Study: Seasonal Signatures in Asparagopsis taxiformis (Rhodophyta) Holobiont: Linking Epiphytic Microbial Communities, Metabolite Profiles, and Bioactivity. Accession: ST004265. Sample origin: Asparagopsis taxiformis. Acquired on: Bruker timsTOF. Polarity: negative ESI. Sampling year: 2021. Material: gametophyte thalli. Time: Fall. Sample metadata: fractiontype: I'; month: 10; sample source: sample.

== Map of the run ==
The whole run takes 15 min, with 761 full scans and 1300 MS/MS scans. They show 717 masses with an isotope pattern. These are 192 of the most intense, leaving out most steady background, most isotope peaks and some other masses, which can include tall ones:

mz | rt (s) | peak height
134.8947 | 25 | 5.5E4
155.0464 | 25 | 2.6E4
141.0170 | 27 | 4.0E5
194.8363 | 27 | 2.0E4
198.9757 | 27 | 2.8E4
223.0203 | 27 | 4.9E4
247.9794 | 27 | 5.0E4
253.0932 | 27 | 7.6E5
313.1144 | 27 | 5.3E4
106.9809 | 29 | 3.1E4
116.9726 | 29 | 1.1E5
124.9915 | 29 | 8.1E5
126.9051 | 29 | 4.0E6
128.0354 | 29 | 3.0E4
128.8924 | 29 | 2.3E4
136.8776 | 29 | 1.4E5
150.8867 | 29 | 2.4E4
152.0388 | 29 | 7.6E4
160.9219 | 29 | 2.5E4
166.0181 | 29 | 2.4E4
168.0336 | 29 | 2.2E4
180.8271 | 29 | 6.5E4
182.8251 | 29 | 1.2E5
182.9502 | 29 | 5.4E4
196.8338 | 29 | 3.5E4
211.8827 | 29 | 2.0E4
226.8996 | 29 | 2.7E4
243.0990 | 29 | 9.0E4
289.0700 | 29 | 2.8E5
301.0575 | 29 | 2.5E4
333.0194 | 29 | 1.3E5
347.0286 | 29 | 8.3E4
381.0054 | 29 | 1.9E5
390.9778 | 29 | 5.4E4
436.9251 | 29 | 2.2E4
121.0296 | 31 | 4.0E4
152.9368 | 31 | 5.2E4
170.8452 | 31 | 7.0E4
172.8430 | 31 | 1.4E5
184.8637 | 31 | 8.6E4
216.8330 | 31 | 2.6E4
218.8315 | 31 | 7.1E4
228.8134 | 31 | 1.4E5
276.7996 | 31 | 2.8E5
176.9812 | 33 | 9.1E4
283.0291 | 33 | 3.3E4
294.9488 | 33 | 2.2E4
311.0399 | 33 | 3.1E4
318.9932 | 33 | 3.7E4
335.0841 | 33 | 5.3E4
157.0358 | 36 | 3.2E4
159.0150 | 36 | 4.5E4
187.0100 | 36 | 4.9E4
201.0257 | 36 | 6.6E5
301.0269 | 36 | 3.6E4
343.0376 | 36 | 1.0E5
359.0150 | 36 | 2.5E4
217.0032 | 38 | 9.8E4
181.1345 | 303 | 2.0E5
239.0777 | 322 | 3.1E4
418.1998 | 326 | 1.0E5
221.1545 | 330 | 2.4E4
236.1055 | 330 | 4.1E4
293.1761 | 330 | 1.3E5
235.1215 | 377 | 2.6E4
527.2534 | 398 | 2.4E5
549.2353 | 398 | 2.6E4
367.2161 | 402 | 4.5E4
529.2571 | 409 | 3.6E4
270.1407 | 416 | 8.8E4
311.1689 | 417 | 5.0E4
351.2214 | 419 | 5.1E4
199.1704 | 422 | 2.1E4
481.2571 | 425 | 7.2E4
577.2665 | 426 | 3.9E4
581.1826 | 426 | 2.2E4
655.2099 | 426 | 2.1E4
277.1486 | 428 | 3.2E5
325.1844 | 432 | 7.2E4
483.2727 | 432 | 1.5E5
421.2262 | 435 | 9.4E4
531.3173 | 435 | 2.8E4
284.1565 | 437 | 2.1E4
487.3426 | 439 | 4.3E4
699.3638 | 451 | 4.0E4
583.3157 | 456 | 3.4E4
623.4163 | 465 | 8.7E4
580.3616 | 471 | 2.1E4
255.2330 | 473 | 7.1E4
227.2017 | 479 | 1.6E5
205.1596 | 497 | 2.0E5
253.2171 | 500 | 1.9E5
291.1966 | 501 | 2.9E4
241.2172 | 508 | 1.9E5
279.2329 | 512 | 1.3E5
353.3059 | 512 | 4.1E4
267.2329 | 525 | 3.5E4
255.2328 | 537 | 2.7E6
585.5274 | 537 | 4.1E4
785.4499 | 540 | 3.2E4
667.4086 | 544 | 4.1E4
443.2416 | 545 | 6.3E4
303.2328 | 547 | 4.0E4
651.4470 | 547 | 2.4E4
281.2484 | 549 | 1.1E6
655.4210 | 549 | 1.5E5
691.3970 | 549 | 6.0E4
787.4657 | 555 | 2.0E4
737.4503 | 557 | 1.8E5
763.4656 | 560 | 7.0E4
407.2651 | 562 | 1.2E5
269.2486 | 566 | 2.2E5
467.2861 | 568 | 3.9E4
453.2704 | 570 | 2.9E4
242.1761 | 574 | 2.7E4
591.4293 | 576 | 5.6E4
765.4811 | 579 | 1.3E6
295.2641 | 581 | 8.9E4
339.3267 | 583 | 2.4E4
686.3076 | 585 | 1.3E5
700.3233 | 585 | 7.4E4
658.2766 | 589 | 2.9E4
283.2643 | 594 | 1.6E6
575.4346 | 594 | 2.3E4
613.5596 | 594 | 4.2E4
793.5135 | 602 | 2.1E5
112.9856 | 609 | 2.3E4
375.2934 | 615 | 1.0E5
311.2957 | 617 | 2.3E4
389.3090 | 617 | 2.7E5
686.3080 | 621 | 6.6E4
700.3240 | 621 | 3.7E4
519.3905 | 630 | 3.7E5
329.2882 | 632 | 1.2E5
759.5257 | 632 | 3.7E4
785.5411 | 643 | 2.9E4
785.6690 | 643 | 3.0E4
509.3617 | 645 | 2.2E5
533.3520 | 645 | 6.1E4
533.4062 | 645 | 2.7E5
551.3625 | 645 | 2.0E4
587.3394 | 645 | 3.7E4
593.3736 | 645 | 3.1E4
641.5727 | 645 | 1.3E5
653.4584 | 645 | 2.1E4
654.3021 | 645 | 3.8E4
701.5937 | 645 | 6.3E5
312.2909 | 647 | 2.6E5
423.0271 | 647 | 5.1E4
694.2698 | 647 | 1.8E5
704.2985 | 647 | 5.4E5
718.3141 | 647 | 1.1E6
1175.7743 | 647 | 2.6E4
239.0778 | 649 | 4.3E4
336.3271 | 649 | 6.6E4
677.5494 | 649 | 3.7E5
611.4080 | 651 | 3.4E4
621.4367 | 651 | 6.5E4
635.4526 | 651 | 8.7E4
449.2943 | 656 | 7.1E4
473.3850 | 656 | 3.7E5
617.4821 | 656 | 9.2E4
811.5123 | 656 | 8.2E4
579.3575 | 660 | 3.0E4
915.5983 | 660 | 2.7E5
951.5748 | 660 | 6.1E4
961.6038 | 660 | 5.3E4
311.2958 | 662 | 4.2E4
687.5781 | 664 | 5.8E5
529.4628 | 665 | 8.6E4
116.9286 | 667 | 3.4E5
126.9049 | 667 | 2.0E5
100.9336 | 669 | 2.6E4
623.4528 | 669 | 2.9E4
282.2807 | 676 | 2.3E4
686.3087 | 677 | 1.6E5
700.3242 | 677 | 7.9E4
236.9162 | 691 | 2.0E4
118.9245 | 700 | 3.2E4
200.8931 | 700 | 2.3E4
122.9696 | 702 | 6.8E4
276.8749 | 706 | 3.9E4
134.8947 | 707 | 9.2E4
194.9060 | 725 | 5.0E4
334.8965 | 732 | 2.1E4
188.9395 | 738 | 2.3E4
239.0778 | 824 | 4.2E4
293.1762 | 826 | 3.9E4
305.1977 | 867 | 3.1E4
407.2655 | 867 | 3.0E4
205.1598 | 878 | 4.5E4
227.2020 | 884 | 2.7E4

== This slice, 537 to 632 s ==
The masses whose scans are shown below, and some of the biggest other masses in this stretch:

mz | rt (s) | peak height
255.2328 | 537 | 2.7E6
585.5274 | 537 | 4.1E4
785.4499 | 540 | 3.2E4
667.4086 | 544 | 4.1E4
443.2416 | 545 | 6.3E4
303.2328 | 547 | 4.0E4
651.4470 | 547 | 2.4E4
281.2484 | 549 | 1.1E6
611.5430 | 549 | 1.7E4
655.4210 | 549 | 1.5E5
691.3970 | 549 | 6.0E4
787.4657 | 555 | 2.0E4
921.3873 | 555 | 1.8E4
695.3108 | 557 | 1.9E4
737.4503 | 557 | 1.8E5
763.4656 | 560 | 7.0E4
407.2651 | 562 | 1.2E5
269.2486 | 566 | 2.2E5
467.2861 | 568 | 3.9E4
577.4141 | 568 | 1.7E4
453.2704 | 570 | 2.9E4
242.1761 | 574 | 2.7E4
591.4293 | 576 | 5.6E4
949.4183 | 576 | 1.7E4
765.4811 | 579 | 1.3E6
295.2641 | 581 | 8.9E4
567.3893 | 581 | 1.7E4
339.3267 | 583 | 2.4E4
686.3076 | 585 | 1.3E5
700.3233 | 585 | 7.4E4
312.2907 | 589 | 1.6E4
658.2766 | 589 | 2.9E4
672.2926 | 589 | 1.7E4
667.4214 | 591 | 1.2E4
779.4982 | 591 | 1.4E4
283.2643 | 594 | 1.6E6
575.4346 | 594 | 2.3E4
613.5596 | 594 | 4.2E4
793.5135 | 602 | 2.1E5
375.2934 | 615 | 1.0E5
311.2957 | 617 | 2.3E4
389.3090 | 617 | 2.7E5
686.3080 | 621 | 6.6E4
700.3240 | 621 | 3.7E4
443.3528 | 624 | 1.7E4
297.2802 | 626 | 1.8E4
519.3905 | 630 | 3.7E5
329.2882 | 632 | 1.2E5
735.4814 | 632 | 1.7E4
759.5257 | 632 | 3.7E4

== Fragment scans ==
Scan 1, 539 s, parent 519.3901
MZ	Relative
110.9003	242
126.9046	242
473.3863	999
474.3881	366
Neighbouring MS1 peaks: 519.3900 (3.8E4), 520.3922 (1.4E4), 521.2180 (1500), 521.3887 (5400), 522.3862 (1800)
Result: Ion formula C28H55O8-; adduct and structure open. (p = 0.95).
Peak assignments:
- 473.3863 C27H53O6-

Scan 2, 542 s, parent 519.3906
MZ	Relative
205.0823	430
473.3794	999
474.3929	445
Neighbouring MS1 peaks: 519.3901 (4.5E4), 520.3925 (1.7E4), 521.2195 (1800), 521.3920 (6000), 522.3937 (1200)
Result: Ion formula C28H55O8-; adduct and structure open. A better scan would help confirm this.

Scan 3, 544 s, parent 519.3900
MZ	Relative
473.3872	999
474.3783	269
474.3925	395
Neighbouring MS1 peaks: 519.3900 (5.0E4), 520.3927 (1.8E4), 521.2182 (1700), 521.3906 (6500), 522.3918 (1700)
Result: Ion formula probably C28H55O8-.

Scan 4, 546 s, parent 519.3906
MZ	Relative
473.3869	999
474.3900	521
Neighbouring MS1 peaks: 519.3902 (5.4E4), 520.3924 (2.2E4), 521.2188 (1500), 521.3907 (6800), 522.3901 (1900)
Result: Ion formula probably C28H55O8-. (p = 0.72).
Peak assignments:
- 473.3869 C27H53O6-

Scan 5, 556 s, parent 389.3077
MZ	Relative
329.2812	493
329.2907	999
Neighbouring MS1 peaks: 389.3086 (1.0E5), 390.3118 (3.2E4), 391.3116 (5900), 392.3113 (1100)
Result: Ion formula C25H41O3-; adduct and structure open. A better scan would help confirm this. Some main peaks are unassigned, so the spectrum may be mixed.

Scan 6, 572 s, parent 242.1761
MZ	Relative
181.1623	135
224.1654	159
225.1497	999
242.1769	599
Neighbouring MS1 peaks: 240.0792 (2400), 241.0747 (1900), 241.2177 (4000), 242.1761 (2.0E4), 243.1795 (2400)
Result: Likely formula C13H25NO3 ([M-H]-, ion C13H24NO3-). (p = 1.00). Class: Fatty Acyls.
Peak assignments:
- 224.1654 C13H22NO2-
- 225.1497 C13H21O3-
- 242.1769 C13H24NO3- (precursor)
Ranked candidates for C13H25NO3 [M-H]-:
- 13-amino-13-oxotridecanoic acid, NC(=O)CCCCCCCCCCCC(=O)O (in silico): 0.17
- not listed: 0.83

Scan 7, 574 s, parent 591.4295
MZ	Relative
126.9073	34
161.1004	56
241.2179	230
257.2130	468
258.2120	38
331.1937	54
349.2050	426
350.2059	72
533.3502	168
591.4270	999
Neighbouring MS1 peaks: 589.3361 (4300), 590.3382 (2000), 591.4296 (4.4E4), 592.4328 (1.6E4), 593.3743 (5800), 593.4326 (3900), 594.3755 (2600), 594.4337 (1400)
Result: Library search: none. Ranked ion formulas (unconfirmed): C34H60N2O4P-, score 0.14; C32H63O7S-, score 0.08.

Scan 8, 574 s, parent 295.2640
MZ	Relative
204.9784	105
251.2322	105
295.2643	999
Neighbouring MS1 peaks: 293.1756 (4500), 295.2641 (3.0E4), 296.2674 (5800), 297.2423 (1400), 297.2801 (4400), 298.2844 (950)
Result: Ion formula C19H35O2-; adduct and structure open. A better scan would help confirm this.

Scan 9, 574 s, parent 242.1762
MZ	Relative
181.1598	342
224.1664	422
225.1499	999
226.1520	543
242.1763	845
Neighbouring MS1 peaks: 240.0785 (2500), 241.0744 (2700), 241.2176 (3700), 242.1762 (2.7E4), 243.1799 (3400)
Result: Likely formula C13H25NO3 ([M-H]-, ion C13H24NO3-). (p = 0.96).
Peak assignments:
- 181.1598 C12H21O-
- 224.1664 C13H22NO2-
- 225.1499 C13H21O3-
- 242.1763 C13H24NO3- (precursor)
Ranked candidates for C13H25NO3 [M-H]-:
- 13-amino-13-oxotridecanoic acid, NC(=O)CCCCCCCCCCCC(=O)O (in silico): 0.17
- not listed: 0.83

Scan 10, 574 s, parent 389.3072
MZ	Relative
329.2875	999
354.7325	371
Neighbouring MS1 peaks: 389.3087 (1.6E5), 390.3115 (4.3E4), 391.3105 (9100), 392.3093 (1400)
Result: Ion formula C25H41O3-; adduct and structure open. A better scan would help confirm this.

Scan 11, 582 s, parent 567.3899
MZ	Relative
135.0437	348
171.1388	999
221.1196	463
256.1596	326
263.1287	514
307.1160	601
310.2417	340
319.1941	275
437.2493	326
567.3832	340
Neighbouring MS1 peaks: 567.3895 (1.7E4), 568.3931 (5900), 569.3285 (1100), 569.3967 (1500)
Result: Ion formula probably C32H55O8-. A better scan would help confirm this.

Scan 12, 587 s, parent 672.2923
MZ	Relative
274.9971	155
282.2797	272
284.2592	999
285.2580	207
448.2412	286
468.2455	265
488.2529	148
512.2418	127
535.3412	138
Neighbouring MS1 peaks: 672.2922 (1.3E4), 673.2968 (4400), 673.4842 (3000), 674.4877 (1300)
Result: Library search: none. Ranked ion formulas (unconfirmed): C35H47NO10P-, score 0.10.

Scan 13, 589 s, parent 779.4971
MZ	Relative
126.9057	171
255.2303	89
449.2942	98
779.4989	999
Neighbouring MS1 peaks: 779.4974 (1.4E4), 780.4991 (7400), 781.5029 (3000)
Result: Ion formula probably C40H75O12S-. A better scan would help confirm this.

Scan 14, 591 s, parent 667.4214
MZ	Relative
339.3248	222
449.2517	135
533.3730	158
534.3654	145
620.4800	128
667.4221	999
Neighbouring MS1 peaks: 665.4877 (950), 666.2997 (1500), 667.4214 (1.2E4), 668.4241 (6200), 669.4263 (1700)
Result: Ion formula probably C40H59O8-. A better scan would help confirm this.

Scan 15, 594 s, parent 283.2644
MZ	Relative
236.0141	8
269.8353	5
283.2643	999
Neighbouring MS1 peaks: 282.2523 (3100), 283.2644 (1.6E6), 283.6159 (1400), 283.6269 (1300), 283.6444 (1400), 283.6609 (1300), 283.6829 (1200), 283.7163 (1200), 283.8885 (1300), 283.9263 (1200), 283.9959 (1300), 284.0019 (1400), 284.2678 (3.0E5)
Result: Ion formula C18H35O2-; adduct and structure open. A better scan would help confirm this.

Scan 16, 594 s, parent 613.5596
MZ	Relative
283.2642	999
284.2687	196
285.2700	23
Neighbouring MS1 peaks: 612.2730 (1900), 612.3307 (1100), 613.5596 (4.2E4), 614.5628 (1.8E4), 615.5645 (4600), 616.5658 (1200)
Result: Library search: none. Ranked ion formulas (unconfirmed): C41H73O3-, score 0.13.

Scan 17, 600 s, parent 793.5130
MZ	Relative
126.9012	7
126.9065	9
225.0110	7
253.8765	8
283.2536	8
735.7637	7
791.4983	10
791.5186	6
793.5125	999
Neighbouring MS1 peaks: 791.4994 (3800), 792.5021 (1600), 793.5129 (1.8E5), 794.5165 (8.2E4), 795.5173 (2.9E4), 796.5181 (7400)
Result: Ion formula probably C41H77O12S-. A better scan would help confirm this.

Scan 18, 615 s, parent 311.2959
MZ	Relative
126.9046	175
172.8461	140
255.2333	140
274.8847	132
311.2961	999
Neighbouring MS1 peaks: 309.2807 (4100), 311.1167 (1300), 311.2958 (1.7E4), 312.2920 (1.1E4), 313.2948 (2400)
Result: Likely formula C20H40O2 ([M-H]-, ion C20H39O2-).

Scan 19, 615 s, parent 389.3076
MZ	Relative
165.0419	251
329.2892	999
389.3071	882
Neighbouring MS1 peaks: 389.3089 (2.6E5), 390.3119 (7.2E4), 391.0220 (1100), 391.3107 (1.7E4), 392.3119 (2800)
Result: Ion formula C25H41O3-; adduct and structure open. A better scan would help confirm this. Some main peaks are unassigned, so the spectrum may be mixed.

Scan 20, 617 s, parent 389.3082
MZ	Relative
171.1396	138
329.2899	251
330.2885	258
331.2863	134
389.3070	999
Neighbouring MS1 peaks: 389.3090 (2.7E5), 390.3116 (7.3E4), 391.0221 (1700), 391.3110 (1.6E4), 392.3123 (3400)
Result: Ion formula C25H41O3-; adduct and structure open. A better scan would help confirm this.

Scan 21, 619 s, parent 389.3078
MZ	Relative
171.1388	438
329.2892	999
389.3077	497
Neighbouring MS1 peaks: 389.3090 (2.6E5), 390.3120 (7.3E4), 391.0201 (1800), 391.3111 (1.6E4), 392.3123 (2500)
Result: Ion formula C25H41O3-; adduct and structure open. A better scan would help confirm this. Some main peaks are unassigned, so the spectrum may be mixed.

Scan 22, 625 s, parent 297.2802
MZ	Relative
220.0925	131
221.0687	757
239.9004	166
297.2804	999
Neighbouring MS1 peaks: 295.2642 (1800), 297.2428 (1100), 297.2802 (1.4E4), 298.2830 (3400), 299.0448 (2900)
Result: Ion formula C19H37O2-; adduct and structure open. Some main peaks are unassigned, so the spectrum may be mixed.

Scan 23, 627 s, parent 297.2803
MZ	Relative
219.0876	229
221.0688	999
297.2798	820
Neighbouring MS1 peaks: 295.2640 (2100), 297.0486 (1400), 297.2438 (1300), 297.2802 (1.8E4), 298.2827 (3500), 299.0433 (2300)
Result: Ion formula probably C19H37O2-. Some main peaks are unassigned, so the spectrum may be mixed.

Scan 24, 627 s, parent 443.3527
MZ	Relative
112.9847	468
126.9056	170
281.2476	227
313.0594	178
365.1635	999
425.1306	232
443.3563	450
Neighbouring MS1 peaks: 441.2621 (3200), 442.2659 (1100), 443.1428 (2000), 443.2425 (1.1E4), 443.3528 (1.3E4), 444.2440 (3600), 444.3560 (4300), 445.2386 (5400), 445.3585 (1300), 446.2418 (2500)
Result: Ion formula C29H47O3-; adduct and structure open. A better scan would help confirm this. Some main peaks are unassigned, so the spectrum may be mixed. The spectrum may be mixed.

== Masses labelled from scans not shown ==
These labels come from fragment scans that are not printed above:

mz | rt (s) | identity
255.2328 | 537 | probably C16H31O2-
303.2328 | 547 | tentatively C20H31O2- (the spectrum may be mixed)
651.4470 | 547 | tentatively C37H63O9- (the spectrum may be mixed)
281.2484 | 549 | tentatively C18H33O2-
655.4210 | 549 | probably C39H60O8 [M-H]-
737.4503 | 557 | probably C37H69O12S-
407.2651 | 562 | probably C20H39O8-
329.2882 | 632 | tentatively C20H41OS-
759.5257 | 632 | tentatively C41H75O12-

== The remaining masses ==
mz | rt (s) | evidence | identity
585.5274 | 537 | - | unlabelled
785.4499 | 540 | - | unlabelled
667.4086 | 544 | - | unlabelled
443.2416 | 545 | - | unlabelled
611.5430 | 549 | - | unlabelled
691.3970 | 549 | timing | probably [M+Cl]- of the molecule that gives 655.4210 (C39H60O8)
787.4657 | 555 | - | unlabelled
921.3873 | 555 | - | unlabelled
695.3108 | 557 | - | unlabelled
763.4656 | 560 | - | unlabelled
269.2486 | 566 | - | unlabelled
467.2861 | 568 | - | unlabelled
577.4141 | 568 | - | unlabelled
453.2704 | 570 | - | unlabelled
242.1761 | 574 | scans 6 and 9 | probably C13H25NO3 [M-H]-
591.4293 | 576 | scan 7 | unlabelled
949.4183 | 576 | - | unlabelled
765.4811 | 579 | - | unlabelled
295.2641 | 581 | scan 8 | probably C19H35O2-
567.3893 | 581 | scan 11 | tentatively C32H55O8-
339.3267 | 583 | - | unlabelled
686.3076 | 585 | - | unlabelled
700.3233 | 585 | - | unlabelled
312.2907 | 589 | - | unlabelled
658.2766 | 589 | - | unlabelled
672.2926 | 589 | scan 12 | unlabelled
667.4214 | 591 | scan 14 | tentatively C40H59O8-
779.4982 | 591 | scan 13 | tentatively C40H75O12S-
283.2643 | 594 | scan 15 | probably C18H35O2-
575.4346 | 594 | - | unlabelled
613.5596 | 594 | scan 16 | unlabelled
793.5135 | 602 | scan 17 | tentatively C41H77O12S-
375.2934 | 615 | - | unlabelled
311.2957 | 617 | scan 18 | probably C20H40O2 [M-H]-
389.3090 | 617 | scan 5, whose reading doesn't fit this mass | unlabelled
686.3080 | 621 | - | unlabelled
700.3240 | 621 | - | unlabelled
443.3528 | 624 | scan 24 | probably C29H47O3- (the spectrum may be mixed)
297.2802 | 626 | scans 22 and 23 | probably C19H37O2- (the spectrum may be mixed)
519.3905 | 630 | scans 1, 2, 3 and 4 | C28H55O8-
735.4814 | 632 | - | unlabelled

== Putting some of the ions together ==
- At 549 s, 2 masses probably come from one molecule, C39H60O8: 655.4210 [M-H]- and 691.3970 [M+Cl]-.